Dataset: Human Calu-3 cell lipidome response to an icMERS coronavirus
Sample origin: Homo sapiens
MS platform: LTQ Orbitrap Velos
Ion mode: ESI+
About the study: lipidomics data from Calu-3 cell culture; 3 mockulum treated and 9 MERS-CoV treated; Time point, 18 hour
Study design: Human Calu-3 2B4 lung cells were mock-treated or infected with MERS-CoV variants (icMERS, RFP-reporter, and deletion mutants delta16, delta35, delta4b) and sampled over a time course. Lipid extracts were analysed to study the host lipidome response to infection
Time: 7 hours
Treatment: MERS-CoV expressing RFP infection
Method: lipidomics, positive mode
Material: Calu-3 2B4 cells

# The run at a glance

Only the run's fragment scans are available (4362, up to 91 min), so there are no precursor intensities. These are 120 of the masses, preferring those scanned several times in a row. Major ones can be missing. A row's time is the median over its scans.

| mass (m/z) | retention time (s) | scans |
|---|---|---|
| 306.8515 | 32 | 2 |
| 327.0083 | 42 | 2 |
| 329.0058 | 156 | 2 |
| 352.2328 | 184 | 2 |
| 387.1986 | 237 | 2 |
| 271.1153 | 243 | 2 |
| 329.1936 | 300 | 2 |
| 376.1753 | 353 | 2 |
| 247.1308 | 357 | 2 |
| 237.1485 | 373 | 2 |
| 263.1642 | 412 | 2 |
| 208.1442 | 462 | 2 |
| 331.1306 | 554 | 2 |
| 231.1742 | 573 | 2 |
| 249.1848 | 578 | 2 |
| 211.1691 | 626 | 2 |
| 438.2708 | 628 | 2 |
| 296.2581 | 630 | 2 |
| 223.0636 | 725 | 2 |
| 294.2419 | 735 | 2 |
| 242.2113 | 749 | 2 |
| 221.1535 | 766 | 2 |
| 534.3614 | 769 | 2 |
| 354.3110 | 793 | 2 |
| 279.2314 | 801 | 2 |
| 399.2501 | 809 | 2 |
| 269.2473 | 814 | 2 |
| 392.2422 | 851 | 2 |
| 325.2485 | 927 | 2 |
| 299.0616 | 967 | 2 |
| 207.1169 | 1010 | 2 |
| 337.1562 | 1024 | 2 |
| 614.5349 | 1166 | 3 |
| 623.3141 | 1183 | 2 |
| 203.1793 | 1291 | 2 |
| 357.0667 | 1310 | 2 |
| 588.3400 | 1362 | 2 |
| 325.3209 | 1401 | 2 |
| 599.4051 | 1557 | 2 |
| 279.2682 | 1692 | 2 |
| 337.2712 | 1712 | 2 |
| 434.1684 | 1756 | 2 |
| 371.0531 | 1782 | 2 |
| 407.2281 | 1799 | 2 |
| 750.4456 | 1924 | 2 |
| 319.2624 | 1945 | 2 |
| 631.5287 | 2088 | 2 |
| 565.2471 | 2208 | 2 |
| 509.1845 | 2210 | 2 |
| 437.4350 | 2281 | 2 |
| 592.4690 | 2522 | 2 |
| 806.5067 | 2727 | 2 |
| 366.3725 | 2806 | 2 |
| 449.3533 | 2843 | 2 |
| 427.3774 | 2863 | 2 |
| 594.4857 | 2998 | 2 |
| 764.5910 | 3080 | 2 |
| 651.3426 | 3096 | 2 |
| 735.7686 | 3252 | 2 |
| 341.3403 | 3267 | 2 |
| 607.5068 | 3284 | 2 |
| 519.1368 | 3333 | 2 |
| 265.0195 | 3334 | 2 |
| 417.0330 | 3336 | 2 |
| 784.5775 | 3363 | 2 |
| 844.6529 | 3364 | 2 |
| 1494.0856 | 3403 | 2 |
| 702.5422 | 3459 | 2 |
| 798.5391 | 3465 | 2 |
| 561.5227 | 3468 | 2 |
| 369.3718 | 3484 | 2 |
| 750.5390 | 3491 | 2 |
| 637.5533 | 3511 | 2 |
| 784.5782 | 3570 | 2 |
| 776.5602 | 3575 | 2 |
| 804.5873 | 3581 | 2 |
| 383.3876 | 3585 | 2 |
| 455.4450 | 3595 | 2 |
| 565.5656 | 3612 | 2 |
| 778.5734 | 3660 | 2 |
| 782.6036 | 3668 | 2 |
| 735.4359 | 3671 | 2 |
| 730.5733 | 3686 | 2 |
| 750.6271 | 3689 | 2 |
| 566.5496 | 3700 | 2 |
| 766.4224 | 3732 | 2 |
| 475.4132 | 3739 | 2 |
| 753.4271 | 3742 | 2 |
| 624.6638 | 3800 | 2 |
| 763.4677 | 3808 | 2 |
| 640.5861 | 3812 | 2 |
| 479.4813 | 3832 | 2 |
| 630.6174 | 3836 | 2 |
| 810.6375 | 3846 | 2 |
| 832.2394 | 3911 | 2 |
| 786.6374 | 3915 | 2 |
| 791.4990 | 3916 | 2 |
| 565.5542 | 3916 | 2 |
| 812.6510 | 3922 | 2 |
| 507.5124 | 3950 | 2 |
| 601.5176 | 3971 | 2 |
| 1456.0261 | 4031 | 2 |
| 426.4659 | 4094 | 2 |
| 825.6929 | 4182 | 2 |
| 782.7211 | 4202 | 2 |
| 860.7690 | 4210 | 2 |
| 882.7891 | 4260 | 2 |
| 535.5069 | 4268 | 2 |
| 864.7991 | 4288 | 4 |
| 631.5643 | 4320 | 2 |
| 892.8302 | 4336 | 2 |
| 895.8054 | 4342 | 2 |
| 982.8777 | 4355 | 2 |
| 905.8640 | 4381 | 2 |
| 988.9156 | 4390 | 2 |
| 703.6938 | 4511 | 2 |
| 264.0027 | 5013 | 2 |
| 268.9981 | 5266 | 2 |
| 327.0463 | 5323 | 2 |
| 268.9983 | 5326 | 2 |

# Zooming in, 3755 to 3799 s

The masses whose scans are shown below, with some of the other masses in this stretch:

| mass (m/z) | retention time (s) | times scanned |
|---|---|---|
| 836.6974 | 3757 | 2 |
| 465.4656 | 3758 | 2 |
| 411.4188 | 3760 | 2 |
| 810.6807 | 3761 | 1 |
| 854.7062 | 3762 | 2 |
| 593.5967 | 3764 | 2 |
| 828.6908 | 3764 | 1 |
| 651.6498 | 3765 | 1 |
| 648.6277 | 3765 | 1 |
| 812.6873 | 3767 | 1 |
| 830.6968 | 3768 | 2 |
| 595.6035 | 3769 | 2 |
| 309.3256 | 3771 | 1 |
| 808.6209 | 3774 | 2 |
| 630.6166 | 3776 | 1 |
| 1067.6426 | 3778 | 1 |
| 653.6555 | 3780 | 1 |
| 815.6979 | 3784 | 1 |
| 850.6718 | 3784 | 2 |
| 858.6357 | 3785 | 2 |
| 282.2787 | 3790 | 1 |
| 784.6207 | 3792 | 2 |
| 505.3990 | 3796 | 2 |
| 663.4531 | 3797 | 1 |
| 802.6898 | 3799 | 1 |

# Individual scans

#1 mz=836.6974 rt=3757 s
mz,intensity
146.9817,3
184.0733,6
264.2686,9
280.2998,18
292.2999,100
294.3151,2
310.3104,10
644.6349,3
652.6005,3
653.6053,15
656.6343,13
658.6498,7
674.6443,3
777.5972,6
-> Tentatively the lipid HexCer 44:3;O2 (C50H93NO8, [M+H]+).
Peak assignments:
- 264.2686 C18H34N+
- 280.2998 C19H38N+
- 292.2999 C20H38N+
- 310.3104 C20H40NO+
- 653.6053 C41H81O5+
- 656.6343 C44H82NO2+
- 658.6498 C44H84NO2+

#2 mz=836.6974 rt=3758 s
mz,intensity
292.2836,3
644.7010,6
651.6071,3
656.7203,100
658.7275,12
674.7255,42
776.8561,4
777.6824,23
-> Tentatively the lipid HexCer 44:3;O2 (C50H93NO8, [M+H]+). A better scan would help confirm this.
Peak assignments:
- 777.6824 C48H91NO6+•

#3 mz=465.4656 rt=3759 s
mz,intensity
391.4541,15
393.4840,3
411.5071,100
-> Tentative composition C31H61O2+. This ion alone may not settle the call. Much of the strong signal is not assigned to this ion.

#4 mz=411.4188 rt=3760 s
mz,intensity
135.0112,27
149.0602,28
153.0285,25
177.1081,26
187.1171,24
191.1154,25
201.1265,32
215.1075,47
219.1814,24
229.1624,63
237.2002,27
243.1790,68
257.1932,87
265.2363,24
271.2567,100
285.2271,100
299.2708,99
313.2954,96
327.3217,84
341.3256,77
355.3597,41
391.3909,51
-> Tentative composition C27H55O2+. A better scan would help confirm this. Much of the strong signal is not assigned to this ion.

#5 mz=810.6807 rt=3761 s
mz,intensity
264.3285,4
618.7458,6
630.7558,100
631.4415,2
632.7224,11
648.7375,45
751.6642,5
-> Tentative composition C48H92NO8+. A better scan would help confirm this. Much of the strong signal is not assigned to this ion.

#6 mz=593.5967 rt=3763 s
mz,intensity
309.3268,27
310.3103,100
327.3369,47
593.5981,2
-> [M+H]+ of C38H76N2O2; probably CCCCCCCCCCCCCCCCCC(=O)NCCNC(=O)CCCCCCCCCCCCCCCCC or a near isomer. Class: Fatty Acyls.
Peak assignments:
- 309.3268 C20H41N2+
- 310.3103 C20H40NO+
- 327.3369 C20H43N2O+
- 593.5981 precursor

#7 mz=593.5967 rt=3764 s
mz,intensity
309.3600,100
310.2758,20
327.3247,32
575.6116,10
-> Tentative composition C38H77N2O2+. A better scan would help confirm this. Much of the strong signal is not assigned to this ion.

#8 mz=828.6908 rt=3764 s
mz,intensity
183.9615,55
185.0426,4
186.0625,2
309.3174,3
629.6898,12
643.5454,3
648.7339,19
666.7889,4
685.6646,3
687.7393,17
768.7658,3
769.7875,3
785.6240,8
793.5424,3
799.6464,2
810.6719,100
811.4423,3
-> Tentative composition C48H94NO9+.

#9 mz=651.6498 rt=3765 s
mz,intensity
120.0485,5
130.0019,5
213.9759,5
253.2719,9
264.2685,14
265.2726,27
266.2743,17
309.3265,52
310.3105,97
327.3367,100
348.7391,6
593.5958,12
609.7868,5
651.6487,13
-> Reads as inorganic or metal-containing ion. A better scan would help confirm this.

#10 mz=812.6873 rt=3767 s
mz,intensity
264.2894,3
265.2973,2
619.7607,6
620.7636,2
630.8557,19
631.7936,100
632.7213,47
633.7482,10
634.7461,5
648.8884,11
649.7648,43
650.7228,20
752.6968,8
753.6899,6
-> Tentative composition C48H95NO6P+. This ion alone may not settle the call. Much of the strong signal is not assigned to this ion.

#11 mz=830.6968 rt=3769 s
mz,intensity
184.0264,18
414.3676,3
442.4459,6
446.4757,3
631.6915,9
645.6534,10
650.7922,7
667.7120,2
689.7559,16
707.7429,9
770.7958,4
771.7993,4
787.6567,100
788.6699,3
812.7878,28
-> Ion formula C48H97NO7P+; adduct and structure open. Class: Glycerophospholipids. A better scan would help confirm this.
Peak assignments:
- 645.6534 C44H85O2+
- 787.6567 C46H92O7P+ loss of C2H5N

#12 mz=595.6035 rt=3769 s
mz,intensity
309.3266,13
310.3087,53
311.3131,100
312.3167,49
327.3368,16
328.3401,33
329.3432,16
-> Tentative composition C38H77N2O2+. What was isolated is the M+2 isotope of that ion.

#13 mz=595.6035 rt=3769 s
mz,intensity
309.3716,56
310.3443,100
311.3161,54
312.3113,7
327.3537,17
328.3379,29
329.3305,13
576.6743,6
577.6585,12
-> Tentative composition C38H77N2O2+. What was isolated is the M+2 isotope of that ion.

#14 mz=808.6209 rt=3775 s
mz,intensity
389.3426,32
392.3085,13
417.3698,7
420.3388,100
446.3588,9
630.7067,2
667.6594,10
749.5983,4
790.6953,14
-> Tentative composition C47H87NO7P+. A better scan would help confirm this.
Peak assignments:
- 389.3426 C26H45O2+

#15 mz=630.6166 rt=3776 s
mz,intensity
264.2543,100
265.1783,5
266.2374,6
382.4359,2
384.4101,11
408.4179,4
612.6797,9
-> Tentative composition C42H80NO2+. A better scan would help confirm this. Much of the strong signal is not assigned to this ion.

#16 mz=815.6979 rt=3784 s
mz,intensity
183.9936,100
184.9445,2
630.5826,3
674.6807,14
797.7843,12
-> Tentative composition C47H96N2O6P+. A better scan would help confirm this.

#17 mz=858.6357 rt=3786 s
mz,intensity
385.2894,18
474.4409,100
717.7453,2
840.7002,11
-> Tentatively the lipid PE 46:6 (C51H90NO8P, [M+H-H2O]+).
Peak assignments:
- 385.2894 C29H37+
- 474.4409 C32H58O2+•

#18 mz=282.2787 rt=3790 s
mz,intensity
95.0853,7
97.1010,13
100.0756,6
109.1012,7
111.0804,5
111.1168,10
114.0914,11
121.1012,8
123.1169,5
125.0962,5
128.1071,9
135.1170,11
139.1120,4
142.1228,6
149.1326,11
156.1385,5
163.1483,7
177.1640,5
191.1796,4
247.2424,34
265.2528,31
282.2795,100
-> Tentatively the lipid FA 18:1 amide (C18H35NO, [M+H]+).
Peak assignments:
- 95.0853 C7H11+
- 97.1010 C7H13+
- 100.0756 C5H10NO+
- 109.1012 C8H13+
- 111.0804 C7H11O+
- 111.1168 C8H15+
- 114.0914 C6H12NO+
- 121.1012 C9H13+
- 123.1169 C9H15+
- 125.0962 C8H13O+
- 128.1071 C7H14NO+
- 135.1170 C10H15+
- 139.1120 C9H15O+
- 142.1228 C8H16NO+
- 149.1326 C11H17+
- 156.1385 C9H18NO+
- 247.2424 C18H31+ loss of H2O + NH3
- 265.2528 C18H33O+ loss of NH3
- 282.2795 precursor

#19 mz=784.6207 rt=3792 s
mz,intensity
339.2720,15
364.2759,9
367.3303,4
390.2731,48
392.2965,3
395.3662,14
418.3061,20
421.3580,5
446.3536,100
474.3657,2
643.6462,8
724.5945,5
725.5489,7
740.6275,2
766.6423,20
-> Lipid PE O-40:3 (C45H86NO7P, [M+H]+); chains and positions are not fixed. A better scan would help confirm this.
Peak assignments:
- 395.3662 C29H47+
- 418.3061 C22H45NO4P+
- 725.5489 C42H78O7P+ loss of C3H9N

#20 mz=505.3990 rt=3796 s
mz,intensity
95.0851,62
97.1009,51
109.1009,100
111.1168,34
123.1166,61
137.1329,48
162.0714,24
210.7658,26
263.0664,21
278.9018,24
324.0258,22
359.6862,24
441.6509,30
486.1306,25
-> Tentative composition C30H53N2O4+.
Peak assignments:
- 95.0851 C7H11+
- 97.1009 C7H13+
- 109.1009 C8H13+
- 111.1168 C8H15+
- 123.1166 C9H15+
- 137.1329 C10H17+

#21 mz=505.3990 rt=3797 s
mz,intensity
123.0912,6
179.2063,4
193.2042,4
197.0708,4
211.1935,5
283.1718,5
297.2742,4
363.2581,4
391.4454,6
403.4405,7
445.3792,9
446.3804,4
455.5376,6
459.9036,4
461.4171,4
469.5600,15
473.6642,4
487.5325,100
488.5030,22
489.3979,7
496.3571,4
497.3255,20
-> Tentative composition C30H53N2O4+. A better scan would help confirm this.

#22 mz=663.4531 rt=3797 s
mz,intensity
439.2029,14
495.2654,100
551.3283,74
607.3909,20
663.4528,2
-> [M+H]+ of C42H63O4P; probably Tris(2,4-di-tert-butylphenyl)phosphate, CC(C)(C)c1ccc(OP(=O)(Oc2ccc(C(C)(C)C)cc2C(C)(C)C)Oc2ccc(C(C)(C)C)cc2C(C)(C)C)c(C(C)(C)C)c1 or a near isomer. Class: Organic phosphoric acids and derivatives.
Peak assignments:
- 439.2029 C26H32O4P+
- 495.2654 C30H40O4P+
- 551.3283 C34H48O4P+
- 607.3909 C38H56O4P+ loss of C4H8
- 663.4528 precursor
Ranked candidates for C42H63O4P [M+H]+:
- Tris(2,4-di-tert-butylphenyl)phosphate, CC(C)(C)c1ccc(OP(=O)(Oc2ccc(C(C)(C)C)cc2C(C)(C)C)Oc2ccc(C(C)(C)C)cc2C(C)(C)C)c(C(C)(C)C)c1 0.40
- tris(3,5-ditert-butylphenyl) phosphate, CC(C)(C)c1cc(OP(=O)(Oc2cc(C(C)(C)C)cc(C(C)(C)C)c2)Oc2cc(C(C)(C)C)cc(C(C)(C)C)c2)cc(C(C)(C)C)c1 0.04
- something else 0.56

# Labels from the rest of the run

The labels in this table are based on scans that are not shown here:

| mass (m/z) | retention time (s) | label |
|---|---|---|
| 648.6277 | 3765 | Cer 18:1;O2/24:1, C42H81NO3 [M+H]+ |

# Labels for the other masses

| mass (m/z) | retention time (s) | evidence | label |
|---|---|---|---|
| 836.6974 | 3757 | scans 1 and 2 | tentatively HexCer 44:3;O2, C50H93NO8 [M+H]+ |
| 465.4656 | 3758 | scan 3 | tentatively C31H61O2+ (the spectrum may be mixed) |
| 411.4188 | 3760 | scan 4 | tentatively C27H55O2+ (the spectrum may be mixed) |
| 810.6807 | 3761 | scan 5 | tentatively C48H92NO8+ (the spectrum may be mixed) |
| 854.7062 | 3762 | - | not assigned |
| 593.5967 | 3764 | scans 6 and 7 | likely CCCCCCCCCCCCCCCCCC(=O)NCCNC(=O)CCCCCCCCCCCCCCCCC or an isomer, C38H76N2O2 [M+H]+, usually a lab contaminant |
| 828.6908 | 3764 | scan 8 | tentatively C48H94NO9+ |
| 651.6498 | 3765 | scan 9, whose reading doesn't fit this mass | not assigned |
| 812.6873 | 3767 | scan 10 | tentatively C48H95NO6P+ (the spectrum may be mixed) |
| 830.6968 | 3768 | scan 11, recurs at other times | probably C48H97NO7P+ (perhaps background, or a peak's tail) |
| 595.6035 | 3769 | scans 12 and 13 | perhaps an isotope peak of C38H77N2O2+ |
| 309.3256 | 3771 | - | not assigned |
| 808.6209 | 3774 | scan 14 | tentatively C47H87NO7P+ |
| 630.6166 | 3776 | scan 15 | tentatively C42H80NO2+ (the spectrum may be mixed) |
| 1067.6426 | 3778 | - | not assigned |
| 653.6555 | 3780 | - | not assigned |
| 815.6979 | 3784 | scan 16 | tentatively C47H96N2O6P+ |
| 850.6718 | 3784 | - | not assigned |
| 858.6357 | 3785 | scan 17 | tentatively PE 46:6, C51H90NO8P [M+H-H2O]+ |
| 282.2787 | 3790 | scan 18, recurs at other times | tentatively FA 18:1 amide, C18H35NO [M+H]+, usually a lab contaminant (perhaps background, or a peak's tail) |
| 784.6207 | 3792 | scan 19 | likely PE O-40:3, C45H86NO7P [M+H]+ |
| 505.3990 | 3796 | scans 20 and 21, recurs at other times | tentatively C30H53N2O4+ (perhaps background, or a peak's tail) |
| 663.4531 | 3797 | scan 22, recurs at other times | likely Tris(2,4-di-tert-butylphenyl)phosphate or an isomer, C42H63O4P [M+H]+, usually a lab contaminant (perhaps background, or a peak's tail) |
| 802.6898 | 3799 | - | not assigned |